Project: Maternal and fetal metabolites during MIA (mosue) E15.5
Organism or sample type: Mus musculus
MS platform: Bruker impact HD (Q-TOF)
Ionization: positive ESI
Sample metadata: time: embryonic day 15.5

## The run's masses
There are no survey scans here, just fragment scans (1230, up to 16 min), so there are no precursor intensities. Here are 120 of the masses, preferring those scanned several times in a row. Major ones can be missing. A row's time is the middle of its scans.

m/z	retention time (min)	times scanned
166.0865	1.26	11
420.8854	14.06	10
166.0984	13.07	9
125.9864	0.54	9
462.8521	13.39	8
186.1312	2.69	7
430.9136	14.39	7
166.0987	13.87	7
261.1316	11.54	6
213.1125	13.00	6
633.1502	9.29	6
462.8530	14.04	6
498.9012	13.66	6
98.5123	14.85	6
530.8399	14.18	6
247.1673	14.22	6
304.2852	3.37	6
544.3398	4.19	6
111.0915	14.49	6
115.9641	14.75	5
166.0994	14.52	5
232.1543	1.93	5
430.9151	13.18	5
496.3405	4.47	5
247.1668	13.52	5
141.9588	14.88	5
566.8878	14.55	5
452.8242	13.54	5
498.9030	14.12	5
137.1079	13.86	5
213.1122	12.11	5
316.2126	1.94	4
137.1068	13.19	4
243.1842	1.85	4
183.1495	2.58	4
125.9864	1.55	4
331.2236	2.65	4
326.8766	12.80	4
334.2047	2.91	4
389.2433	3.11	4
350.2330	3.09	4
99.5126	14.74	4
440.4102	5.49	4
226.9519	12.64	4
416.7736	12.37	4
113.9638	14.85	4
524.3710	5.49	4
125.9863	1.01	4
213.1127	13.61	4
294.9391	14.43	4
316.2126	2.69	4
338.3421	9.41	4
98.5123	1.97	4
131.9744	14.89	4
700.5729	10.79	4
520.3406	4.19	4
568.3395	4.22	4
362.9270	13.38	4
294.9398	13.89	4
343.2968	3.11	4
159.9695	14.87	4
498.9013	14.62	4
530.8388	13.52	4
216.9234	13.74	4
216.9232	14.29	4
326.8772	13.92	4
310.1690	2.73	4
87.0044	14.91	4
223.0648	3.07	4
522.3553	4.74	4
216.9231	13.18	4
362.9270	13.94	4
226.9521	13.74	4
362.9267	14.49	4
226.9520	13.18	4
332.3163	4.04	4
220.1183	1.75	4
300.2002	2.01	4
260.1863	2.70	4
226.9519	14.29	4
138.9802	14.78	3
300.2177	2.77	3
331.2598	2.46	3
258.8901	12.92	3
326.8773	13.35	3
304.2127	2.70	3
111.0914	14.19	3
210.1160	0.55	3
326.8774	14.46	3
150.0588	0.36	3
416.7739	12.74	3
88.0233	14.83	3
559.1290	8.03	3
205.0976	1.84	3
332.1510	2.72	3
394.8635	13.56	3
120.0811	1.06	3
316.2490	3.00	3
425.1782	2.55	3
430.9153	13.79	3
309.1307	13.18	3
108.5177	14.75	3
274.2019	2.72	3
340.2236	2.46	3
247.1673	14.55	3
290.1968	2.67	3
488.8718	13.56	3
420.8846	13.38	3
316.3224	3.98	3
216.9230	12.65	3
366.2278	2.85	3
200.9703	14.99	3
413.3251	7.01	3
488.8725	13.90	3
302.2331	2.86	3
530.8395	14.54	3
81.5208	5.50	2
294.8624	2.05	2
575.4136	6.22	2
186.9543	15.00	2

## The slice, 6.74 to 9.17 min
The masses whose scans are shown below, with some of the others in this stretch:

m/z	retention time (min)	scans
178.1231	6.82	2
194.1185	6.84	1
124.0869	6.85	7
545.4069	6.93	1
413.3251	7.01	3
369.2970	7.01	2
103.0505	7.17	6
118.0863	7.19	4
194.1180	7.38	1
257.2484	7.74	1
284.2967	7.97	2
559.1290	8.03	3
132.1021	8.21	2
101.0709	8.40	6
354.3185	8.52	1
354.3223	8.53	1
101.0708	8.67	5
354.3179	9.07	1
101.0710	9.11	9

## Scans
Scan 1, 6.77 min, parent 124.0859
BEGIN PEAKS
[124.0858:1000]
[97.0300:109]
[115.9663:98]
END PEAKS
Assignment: Best ion formula, uncertain: C6H10N3+. This scan alone may not settle the call.

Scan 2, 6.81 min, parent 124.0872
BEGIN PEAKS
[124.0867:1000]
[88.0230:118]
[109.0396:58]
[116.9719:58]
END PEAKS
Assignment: Best ion formula, uncertain: C6H10N3+. This scan alone may not settle the call.

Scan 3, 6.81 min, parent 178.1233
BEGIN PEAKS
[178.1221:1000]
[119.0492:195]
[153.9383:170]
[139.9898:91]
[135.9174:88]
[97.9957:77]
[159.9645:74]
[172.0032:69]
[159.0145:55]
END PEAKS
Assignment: Best ion formula, uncertain: C11H16NO+. This scan alone may not settle the call.

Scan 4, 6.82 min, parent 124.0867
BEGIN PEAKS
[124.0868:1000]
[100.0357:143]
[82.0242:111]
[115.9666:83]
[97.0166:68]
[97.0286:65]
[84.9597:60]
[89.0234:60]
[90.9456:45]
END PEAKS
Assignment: Ion C6H10N3+, likely [M+H]+ of C6H9N3; structure open.

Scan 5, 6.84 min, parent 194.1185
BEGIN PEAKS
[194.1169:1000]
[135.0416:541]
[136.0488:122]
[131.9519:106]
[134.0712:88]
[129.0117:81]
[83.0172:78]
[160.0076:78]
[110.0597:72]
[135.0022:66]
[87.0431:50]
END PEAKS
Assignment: Best ion formula, uncertain: C11H16NO2+. This scan alone may not settle the call.

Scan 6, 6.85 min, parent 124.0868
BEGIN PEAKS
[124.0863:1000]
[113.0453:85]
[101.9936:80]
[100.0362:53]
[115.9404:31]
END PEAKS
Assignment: Ion C6H10N3+, likely [M+H]+ of C6H9N3; structure open.

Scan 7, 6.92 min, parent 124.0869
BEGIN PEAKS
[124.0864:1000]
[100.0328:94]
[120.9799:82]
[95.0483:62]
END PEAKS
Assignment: Best ion formula, uncertain: C6H10N3+.

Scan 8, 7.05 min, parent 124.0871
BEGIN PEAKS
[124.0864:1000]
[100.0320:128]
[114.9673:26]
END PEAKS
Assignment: Best ion formula, uncertain: C6H10N3+. This scan alone may not settle the call.

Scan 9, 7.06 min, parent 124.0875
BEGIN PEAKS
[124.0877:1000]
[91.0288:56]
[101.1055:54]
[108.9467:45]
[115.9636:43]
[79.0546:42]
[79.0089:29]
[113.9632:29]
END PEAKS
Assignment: Best ion formula, uncertain: C6H10N3+. This scan alone may not settle the call.

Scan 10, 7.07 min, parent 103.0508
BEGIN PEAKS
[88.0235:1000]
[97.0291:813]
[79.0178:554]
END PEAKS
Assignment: Best ion formula, uncertain: C3H7N2O2+. Much of the strong signal is not assigned to this ion.

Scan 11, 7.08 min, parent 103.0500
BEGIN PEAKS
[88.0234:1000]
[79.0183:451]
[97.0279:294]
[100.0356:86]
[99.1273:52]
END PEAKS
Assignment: Best ion formula, uncertain: C3H7N2O2+. This scan alone may not settle the call. Much of the strong signal is not assigned to this ion.

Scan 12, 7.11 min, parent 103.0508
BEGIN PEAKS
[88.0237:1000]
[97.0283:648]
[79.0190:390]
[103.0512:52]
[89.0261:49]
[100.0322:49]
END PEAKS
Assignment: Best ion formula, uncertain: C3H7N2O2+. This scan alone may not settle the call. Much of the strong signal is not assigned to this ion.

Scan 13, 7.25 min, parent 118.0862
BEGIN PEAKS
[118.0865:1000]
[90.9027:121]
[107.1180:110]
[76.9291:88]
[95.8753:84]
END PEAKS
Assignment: Composition C5H12NO2+; not identified further.

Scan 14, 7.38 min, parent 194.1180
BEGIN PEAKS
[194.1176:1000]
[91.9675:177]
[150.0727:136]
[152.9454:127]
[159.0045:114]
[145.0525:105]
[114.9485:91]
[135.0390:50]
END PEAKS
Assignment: Best ion formula, uncertain: C11H16NO2+. This scan alone may not settle the call.

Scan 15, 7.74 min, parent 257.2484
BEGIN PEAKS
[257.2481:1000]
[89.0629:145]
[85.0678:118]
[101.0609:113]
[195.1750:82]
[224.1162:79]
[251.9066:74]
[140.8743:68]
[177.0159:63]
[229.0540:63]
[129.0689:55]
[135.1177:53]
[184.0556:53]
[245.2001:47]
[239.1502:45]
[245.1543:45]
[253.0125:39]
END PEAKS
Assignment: Composition C16H33O2+; not identified further. This scan alone may not settle the call.

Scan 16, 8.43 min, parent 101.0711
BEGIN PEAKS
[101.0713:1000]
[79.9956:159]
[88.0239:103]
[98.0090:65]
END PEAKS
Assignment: Best ion formula, uncertain: C4H9N2O+.

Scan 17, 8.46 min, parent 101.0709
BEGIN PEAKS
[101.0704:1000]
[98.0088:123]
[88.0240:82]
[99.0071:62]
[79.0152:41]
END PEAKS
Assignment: Ion C4H9N2O+, likely [M+H]+ of C4H8N2O; structure open.

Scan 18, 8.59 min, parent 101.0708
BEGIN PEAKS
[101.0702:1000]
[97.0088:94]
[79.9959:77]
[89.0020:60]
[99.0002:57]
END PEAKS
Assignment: Best ion formula, uncertain: C4H9N2O+.

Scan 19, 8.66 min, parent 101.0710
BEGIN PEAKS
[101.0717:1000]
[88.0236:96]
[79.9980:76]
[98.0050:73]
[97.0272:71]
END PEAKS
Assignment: Ion C4H9N2O+, likely [M+H]+ of C4H8N2O; structure open.

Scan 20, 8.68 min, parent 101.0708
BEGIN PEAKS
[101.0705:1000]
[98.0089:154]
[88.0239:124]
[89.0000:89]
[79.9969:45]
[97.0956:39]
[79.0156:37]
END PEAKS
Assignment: Best ion formula, uncertain: C4H9N2O+.

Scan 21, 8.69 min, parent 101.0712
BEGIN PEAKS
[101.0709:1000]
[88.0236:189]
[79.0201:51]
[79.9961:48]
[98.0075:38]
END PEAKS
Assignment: Best ion formula, uncertain: C4H9N2O+. This scan alone may not settle the call.

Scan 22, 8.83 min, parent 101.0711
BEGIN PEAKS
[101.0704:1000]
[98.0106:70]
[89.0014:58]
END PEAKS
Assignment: Best ion formula, uncertain: C4H9N2O+. This scan alone may not settle the call.

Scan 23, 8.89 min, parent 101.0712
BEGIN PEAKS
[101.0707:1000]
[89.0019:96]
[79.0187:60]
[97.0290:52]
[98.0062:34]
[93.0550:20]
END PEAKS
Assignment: Best ion formula, uncertain: C4H9N2O+. This scan alone may not settle the call.

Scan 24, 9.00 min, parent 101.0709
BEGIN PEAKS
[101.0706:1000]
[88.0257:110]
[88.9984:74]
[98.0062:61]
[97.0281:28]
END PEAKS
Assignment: Ion C4H9N2O+, likely [M+H]+ of C4H8N2O; structure open.

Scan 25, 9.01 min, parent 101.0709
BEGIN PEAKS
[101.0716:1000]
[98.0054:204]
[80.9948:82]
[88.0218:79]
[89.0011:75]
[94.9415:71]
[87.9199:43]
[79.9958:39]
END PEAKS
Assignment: Best ion formula, uncertain: C4H9N2O+. This scan alone may not settle the call.

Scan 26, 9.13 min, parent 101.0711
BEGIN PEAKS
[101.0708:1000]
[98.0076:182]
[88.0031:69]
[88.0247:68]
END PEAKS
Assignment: Composition C4H9N2O+; not identified further. This scan alone may not settle the call.

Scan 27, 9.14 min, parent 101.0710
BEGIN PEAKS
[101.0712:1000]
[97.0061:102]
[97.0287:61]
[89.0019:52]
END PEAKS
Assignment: Best ion formula, uncertain: C4H9N2O+. This scan alone may not settle the call.

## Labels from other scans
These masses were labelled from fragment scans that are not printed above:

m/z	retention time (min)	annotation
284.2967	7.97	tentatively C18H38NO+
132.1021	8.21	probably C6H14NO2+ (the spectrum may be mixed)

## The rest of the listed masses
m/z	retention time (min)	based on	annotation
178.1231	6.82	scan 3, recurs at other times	tentatively C11H16NO+ (perhaps background, or a peak's tail)
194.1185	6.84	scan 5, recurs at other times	tentatively C11H16NO2+ (perhaps background, or a peak's tail)
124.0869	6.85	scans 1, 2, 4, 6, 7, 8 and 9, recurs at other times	probably C6H9N3 [M+H]+ (perhaps background, or a peak's tail)
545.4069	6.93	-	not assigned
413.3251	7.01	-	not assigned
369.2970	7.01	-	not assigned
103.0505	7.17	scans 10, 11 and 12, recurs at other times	tentatively C3H7N2O2+ (the spectrum may be mixed) (perhaps background, or a peak's tail)
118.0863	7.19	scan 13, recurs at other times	probably C5H12NO2+ (perhaps background, or a peak's tail)
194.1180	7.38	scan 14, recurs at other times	tentatively C11H16NO2+ (perhaps background, or a peak's tail)
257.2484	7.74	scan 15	probably C16H33O2+
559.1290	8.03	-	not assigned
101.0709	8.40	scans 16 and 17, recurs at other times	probably C4H8N2O [M+H]+ (perhaps background, or a peak's tail)
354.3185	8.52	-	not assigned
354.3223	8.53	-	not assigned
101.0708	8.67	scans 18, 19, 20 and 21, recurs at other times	probably C4H8N2O [M+H]+ (perhaps background, or a peak's tail)
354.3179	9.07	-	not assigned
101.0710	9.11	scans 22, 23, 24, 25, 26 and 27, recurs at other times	probably C4H8N2O [M+H]+ (perhaps background, or a peak's tail)